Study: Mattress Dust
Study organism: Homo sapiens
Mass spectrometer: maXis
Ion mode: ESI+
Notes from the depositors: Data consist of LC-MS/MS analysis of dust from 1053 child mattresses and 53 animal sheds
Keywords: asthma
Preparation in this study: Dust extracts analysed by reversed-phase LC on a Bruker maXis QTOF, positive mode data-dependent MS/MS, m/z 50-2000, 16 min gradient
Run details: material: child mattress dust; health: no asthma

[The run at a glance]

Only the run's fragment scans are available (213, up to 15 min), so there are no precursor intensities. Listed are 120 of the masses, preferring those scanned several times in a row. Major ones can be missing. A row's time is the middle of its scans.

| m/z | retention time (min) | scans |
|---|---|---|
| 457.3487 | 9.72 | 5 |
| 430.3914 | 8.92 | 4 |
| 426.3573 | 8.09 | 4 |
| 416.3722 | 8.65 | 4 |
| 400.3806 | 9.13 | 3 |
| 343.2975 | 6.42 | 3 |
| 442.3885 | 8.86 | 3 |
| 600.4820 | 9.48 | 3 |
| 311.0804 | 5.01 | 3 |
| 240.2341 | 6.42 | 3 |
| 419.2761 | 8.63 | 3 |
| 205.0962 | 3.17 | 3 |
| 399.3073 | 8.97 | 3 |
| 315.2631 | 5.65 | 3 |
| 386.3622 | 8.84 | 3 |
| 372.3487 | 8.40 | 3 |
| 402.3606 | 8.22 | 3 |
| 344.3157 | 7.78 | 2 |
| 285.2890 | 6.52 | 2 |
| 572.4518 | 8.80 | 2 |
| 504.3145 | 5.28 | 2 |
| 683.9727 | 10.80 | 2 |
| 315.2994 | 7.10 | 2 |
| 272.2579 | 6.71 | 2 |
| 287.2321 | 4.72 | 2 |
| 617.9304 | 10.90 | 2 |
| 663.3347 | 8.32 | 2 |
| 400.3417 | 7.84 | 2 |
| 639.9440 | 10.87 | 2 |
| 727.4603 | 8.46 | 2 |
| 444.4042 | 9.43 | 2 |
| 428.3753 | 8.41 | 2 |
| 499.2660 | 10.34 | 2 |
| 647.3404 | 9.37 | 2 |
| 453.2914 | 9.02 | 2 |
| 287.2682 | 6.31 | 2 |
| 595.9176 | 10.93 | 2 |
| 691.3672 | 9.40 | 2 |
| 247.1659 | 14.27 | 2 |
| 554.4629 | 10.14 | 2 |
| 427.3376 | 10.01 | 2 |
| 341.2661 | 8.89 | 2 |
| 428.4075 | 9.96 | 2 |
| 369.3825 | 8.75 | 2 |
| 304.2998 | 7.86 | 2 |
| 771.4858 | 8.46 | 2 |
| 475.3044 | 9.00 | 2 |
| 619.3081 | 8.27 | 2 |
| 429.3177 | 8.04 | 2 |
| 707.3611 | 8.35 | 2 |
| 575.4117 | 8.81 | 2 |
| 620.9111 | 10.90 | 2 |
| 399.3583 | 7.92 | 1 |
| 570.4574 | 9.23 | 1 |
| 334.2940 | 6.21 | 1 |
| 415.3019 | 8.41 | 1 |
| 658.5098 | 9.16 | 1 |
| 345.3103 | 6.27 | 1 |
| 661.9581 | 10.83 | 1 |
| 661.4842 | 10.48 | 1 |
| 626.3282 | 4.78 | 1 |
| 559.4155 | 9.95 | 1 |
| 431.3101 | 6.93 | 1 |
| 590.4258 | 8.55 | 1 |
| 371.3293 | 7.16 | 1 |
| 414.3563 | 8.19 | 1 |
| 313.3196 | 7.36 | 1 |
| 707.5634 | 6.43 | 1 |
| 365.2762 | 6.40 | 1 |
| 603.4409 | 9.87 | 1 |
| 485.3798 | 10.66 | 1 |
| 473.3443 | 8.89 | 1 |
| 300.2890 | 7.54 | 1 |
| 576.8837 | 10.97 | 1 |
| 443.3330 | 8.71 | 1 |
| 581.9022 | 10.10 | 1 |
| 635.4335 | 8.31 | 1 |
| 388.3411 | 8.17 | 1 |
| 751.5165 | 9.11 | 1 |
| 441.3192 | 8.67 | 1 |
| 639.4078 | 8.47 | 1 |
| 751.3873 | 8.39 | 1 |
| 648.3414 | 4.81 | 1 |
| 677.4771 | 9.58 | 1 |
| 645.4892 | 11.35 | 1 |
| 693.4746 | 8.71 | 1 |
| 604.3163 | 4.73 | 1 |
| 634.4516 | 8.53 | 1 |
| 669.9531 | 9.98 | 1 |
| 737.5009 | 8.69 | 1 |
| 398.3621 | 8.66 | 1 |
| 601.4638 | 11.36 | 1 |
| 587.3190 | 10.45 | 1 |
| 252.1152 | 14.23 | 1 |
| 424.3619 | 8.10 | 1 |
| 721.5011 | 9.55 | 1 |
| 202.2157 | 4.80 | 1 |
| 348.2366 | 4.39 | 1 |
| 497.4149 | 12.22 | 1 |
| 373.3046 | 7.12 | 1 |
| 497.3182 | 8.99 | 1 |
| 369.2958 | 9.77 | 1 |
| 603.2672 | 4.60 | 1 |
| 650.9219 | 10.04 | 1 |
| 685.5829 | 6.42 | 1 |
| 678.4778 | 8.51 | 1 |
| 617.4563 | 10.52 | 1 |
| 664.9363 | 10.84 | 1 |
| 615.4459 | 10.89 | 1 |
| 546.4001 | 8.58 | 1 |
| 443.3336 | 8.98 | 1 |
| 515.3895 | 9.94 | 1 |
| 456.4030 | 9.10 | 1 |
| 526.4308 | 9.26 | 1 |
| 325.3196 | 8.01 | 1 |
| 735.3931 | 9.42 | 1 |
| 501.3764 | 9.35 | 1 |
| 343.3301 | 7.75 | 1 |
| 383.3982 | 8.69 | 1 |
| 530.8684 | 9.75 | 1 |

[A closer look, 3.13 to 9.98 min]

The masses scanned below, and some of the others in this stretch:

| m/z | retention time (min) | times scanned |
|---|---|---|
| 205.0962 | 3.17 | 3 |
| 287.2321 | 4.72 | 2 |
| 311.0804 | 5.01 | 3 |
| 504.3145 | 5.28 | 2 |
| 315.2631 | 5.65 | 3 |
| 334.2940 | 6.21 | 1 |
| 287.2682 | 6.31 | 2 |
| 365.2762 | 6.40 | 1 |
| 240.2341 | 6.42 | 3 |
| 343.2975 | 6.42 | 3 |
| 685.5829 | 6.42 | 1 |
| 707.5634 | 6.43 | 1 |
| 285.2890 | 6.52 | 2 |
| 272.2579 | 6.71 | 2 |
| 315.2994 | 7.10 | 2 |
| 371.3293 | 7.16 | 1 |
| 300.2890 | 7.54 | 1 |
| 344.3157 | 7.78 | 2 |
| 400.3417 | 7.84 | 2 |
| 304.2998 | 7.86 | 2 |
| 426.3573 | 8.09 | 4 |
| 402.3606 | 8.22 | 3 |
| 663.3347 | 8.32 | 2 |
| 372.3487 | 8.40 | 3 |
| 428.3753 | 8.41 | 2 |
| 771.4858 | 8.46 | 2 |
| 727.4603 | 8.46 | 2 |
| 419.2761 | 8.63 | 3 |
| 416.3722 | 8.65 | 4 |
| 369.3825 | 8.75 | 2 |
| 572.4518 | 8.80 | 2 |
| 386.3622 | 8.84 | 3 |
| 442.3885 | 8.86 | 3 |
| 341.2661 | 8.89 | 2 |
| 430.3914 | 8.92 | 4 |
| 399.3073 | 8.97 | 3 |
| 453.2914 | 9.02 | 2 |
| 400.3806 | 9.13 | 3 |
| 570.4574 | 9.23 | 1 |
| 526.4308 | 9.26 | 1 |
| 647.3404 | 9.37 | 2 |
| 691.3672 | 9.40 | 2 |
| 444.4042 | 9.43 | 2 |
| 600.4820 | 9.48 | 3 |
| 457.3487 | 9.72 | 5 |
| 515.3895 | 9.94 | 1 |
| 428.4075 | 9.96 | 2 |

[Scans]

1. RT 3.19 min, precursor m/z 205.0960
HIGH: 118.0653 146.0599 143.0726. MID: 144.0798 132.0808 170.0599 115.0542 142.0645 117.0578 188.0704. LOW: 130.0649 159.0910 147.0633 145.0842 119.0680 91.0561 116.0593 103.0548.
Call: [M+H]+, C11H12N2O2, C(N)(Cc1c[nH]c2ccccc12)C(=O)O, Tryptophan [level 2]. Class: Indoles and derivatives.
Peaks:
m/z 188.0704 C11H10NO2+ loss of NH3
m/z 170.0599 C11H8NO+ loss of H2O + NH3
m/z 159.0910 C10H11N2+ tryptophan immonium
m/z 146.0599 C9H8NO+ loss of C2H5NO
m/z 144.0798 C10H10N+ loss of CH3NO2
m/z 142.0645 C10H8N+ loss of CH5NO2
m/z 132.0808 C9H10N+ loss of C2H3NO2
m/z 130.0649 C9H8N+ indolylmethyl (quinolinium)
m/z 118.0653 C8H8N+ loss of C3H5NO2
m/z 115.0542 C9H7+ loss of C2H6N2O2
m/z 91.0561 C7H7+ loss of C4H6N2O2

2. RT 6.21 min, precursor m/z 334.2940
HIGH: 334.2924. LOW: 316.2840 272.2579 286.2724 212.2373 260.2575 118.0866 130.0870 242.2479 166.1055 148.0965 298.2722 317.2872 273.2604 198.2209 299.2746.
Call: Best ion formula, uncertain: C18H40NO4+. Confidence 0.83.
Structure candidates for C18H39NO4 [M+H]+, most likely first:
3-[2,3-dihydroxypropyl(dodecyl)amino]propane-1,2-diol, CCCCCCCCCCCCN(CC(O)CO)CC(O)CO: 13%
not listed: 87%
Peaks:
m/z 334.2924 C18H40NO4+ precursor
m/z 316.2840 C18H38NO3+ loss of H2O
m/z 298.2722 C18H36NO2+ loss of 2 H2O
m/z 286.2724 C17H36NO2+ loss of CH4O2
m/z 272.2579 C16H34NO2+ loss of C2H6O2
m/z 260.2575 C15H34NO2+ loss of C3H6O2
m/z 242.2479 C15H32NO+ loss of C3H8O3
m/z 212.2373 C14H30N+ loss of C4H10O4
m/z 198.2209 C13H28N+ loss of C5H12O4
m/z 166.1055 C6H16NO4+ loss of C12H24
m/z 148.0965 C6H14NO3+ loss of C12H26O
m/z 130.0870 C6H12NO2+
m/z 118.0866 C5H12NO2+

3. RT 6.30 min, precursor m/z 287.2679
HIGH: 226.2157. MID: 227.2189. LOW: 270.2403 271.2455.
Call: Likely formula C16H34N2O2 ([M+H]+, ion C16H35N2O2+). Confidence 0.99.
Structure candidates for C16H34N2O2 [M+H]+, most likely first:
N-[2-(2-hydroxyethylamino)ethyl]dodecanamide, CCCCCCCCCCCC(=O)NCCNCCO: 47%
N-(2-aminoethyl)-N-(2-hydroxyethyl)dodecanamide, CCCCCCCCCCCC(=O)N(CCN)CCO: 5%
not listed: 48%
Peaks:
m/z 270.2403 C16H32NO2+ loss of NH3
m/z 226.2157 C14H28NO+ loss of C2H7NO

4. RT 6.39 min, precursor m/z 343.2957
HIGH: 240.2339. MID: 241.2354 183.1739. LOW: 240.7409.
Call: Composition C19H39N2O3+; not identified further. Confidence 1.00. Likely class: Carboxylic acids and derivatives.
Peaks:
m/z 240.2339 C15H30NO+ loss of C4H9NO2
m/z 183.1739 C12H23O+ loss of C7H16N2O2

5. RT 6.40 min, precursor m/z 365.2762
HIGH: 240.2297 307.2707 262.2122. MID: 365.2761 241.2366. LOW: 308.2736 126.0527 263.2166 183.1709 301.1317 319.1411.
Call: Lauramidopropyl betaine, CCCCCCCCCCCC(=O)NCCC[N+](C)(C)CC(=O)[O-] or a close isomer (C19H38N2O3, [M+Na]+). Confidence 0.97. Likely class: Carboxylic acids and derivatives.
Peaks:
m/z 365.2761 C19H38N2NaO3+ precursor
m/z 262.2122 C15H29NNaO+ loss of C4H9NO2
m/z 240.2297 C15H30NO+ loss of C4H8NNaO2
m/z 126.0527 C4H9NNaO2+

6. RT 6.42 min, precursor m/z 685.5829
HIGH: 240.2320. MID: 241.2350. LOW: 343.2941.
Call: Appears at about the same time as scan 5, and the two masses fit one molecule, C19H38N2O3, as [M+Na]+ there and [2M+H]+ here. The ion is then C38H77N4O6+.
Peaks:
m/z 343.2941 C19H39N2O3+
m/z 240.2320 C15H30NO+

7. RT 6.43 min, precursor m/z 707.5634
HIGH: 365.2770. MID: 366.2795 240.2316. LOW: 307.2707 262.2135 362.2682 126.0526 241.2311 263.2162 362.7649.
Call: Elutes with scan 5, and together they fit one molecule, C19H38N2O3, as [M+Na]+ there and [2M+Na]+ here. The ion is then C38H76N4NaO6+.
Peaks:
m/z 240.2316 C15H30NO+

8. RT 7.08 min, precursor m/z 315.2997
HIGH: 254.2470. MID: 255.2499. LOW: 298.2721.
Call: Likely formula C18H38N2O2 ([M+H]+, ion C18H39N2O2+). Confidence 0.99.
Peaks:
m/z 298.2721 C18H36NO2+ loss of NH3
m/z 254.2470 C16H32NO+ loss of C2H7NO

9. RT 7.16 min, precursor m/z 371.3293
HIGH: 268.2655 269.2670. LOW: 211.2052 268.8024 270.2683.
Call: Composition C21H43N2O3+; not identified further. Confidence 0.99.
Peaks:
m/z 268.2655 C17H34NO+ loss of C4H9NO2
m/z 211.2052 C14H27O+ loss of C7H16N2O2

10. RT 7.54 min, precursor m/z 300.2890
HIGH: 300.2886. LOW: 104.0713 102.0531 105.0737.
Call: Composition C18H38NO2+; not identified further. Confidence 1.00. Likely class: Carboxylic acids and derivatives.
Peaks:
m/z 300.2886 C18H38NO2+ precursor
m/z 104.0713 C4H10NO2+ loss of C14H28
m/z 102.0531 C4H8NO2+ loss of C14H30

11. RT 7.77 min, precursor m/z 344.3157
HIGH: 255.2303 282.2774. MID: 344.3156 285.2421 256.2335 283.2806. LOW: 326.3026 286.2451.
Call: Best ion formula, uncertain: C20H42NO3+. Confidence 0.74.
Peaks:
m/z 344.3156 C20H42NO3+ precursor
m/z 326.3026 C20H40NO2+ loss of H2O
m/z 285.2421 C17H33O3+ loss of C3H9N
m/z 282.2774 C18H36NO+ loss of C2H6O2
m/z 255.2303 C16H31O2+ loss of C4H11NO

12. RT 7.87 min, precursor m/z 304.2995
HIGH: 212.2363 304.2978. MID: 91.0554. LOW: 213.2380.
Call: Benzododecinium, CCCCCCCCCCCC[N+](C)(C)Cc1ccccc1 or a close isomer (C21H38N, [M]+). Confidence 0.97. Likely class: Benzene and substituted derivatives.
Peaks:
m/z 304.2978 C21H38N+ precursor
m/z 212.2363 C14H30N+ loss of C7H8
m/z 91.0554 C7H7+

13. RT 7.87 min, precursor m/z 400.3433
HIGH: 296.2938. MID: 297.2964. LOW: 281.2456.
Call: Composition C23H46NO4+; not identified further. Confidence 0.98.
Peaks:
m/z 296.2938 C19H38NO+ loss of C4H8O3
m/z 281.2456 C18H33O2+ loss of C5H13NO2

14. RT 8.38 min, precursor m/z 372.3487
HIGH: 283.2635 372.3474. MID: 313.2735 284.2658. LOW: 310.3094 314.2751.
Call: Composition C22H46NO3+; not identified further. Confidence 0.98.
Peaks:
m/z 372.3474 C22H46NO3+ precursor
m/z 313.2735 C19H37O3+ loss of C3H9N
m/z 310.3094 C20H40NO+ loss of C2H6O2
m/z 283.2635 C18H35O2+ loss of C4H11NO

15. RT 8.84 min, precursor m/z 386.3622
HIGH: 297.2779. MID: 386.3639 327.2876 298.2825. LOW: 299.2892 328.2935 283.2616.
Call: Composition C23H48NO3+; not identified further. Confidence 0.91. Likely class: Fatty Acyls.
Peaks:
m/z 386.3639 C23H48NO3+ precursor
m/z 327.2876 C20H39O3+ loss of C3H9N
m/z 297.2779 C19H37O2+ loss of C4H11NO
m/z 283.2616 C18H35O2+ loss of C5H13NO

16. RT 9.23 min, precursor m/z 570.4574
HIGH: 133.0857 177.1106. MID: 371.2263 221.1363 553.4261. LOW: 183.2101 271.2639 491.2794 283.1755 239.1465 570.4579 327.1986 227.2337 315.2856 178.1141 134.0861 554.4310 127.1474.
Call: Likely formula C29H60O9 ([M+NH4]+, ion C29H64NO9+). Confidence 0.98. Likely class: Organooxygen compounds.
Structure candidates for C29H60O9 [M+NH4]+, most likely first:
CCCCCCCCCCCCCOCCOCCOCCOCCOCCOCCOCCOCCO: 28%
CC(C)CCCCCCCCCCOCCOCCOCCOCCOCCOCCOCCOCCO: 10%
not listed: 62%
Peaks:
m/z 570.4579 C29H64NO9+ precursor
m/z 553.4261 C29H61O9+ loss of NH3
m/z 371.2263 C16H35O9+ loss of C13H29N
m/z 327.1986 C14H31O8+
m/z 283.1755 C12H27O7+
m/z 271.2639 C17H35O2+
m/z 239.1465 C10H23O6+
m/z 221.1363 C10H21O5+
m/z 183.2101 C13H27+
m/z 177.1106 C8H17O4+
m/z 133.0857 C6H13O3+
m/z 127.1474 C9H19+

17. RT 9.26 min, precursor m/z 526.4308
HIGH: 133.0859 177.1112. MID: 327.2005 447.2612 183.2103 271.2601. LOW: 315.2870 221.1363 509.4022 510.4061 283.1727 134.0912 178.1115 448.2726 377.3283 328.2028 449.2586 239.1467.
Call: Likely formula C27H56O8 ([M+NH4]+, ion C27H60NO8+). Confidence 0.98. Likely class: Organooxygen compounds.
Structure candidates for C27H56O8 [M+NH4]+, most likely first:
CCCCCCCCCCCCCOCCOCCOCCOCCOCCOCCOCCO: 23%
CC(C)CCCCCCCCCCOCCOCCOCCOCCOCCOCCOCCO: 15%
not listed: 62%
Peaks:
m/z 509.4022 C27H57O8+ loss of NH3
m/z 377.3283 C21H45O5+ loss of C6H15NO3
m/z 327.2005 C14H31O8+ loss of C13H29N
m/z 283.1727 C12H27O7+
m/z 271.2601 C17H35O2+
m/z 239.1467 C10H23O6+
m/z 183.2103 C13H27+

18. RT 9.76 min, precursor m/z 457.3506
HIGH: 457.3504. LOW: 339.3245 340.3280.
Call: Likely formula C24H50O6 ([M+Na]+, ion C24H50NaO6+). Confidence 0.91. Likely class: Organooxygen compounds. Another ion of the same compound would help confirm this.
Peaks:
m/z 457.3504 C24H50NaO6+ precursor
m/z 339.3245 C22H43O2+

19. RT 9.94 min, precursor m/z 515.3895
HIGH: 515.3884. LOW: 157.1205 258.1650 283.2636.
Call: Likely formula C27H56O7 ([M+Na]+, ion C27H56NaO7+). Confidence 0.93. Likely class: Organooxygen compounds. Another ion of the same compound would help confirm this.
Peaks:
m/z 515.3884 C27H56NaO7+ precursor
m/z 283.2636 C18H35O2+
m/z 157.1205 C9H17O2+

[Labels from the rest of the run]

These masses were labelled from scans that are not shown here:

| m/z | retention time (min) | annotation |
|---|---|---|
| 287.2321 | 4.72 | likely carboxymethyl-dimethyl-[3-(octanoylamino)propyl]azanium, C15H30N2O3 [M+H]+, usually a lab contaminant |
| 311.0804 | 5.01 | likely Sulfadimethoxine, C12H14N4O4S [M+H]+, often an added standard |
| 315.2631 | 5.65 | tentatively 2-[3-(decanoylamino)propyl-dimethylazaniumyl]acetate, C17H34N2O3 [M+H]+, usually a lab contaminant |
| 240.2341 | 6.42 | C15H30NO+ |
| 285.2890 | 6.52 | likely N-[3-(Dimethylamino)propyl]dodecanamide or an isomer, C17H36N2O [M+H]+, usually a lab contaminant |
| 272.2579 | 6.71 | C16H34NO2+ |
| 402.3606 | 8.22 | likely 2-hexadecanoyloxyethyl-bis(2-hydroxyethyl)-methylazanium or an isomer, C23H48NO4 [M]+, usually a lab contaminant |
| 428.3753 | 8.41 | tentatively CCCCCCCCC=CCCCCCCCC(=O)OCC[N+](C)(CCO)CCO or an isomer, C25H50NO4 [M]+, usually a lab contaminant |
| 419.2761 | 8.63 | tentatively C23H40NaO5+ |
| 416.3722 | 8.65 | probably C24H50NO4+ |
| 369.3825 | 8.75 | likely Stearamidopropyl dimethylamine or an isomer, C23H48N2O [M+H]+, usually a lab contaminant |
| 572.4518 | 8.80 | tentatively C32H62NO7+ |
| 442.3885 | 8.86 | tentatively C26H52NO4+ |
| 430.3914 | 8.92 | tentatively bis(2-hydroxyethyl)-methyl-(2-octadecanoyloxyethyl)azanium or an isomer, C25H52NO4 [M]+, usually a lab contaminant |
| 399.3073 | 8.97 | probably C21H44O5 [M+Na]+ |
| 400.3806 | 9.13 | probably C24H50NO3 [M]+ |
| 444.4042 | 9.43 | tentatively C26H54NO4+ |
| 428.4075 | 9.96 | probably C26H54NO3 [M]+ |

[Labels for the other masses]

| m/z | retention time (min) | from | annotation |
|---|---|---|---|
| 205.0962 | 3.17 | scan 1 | putatively Tryptophan, C11H12N2O2 [M+H]+ |
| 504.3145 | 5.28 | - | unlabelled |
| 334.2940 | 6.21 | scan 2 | tentatively C18H40NO4+ |
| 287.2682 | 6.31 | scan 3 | probably C16H34N2O2 [M+H]+ |
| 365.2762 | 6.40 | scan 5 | Lauramidopropyl betaine or an isomer, C19H38N2O3 [M+Na]+, usually a lab contaminant |
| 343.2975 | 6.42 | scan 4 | C19H39N2O3+ |
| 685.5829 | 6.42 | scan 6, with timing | probably [2M+H]+ of the molecule that gives 365.2762 (Lauramidopropyl betaine or an isomer), usually a lab contaminant |
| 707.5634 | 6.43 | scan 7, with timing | probably [2M+Na]+ of the molecule that gives 365.2762 (Lauramidopropyl betaine or an isomer), usually a lab contaminant |
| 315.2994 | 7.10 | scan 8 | probably C18H38N2O2 [M+H]+ |
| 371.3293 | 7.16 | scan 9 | C21H43N2O3+ |
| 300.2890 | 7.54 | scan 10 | C18H38NO2+ |
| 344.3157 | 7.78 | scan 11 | tentatively C20H42NO3+ |
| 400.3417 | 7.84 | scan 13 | C23H46NO4+ |
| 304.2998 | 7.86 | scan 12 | Benzododecinium or an isomer, C21H38N [M]+, usually a lab contaminant |
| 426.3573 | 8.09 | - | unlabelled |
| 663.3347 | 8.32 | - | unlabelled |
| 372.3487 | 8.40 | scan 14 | C22H46NO3+ |
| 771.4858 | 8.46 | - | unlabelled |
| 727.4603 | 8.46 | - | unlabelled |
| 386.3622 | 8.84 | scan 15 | C23H48NO3+ |
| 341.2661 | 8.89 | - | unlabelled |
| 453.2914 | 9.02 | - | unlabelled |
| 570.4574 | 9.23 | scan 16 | probably C29H60O9 [M+NH4]+ |
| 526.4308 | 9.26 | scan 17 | probably C27H56O8 [M+NH4]+ |
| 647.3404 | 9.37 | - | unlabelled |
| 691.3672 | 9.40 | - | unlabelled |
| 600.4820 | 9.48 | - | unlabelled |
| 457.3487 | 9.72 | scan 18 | probably C24H50O6 [M+Na]+ |
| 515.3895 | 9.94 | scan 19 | probably C27H56O7 [M+Na]+ |

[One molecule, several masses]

- At 6.40 min, 3 masses probably come from one molecule, Lauramidopropyl betaine or an isomer (C19H38N2O3), usually a lab contaminant: 365.2762 [M+Na]+, 685.5829 [2M+H]+ and 707.5634 [2M+Na]+.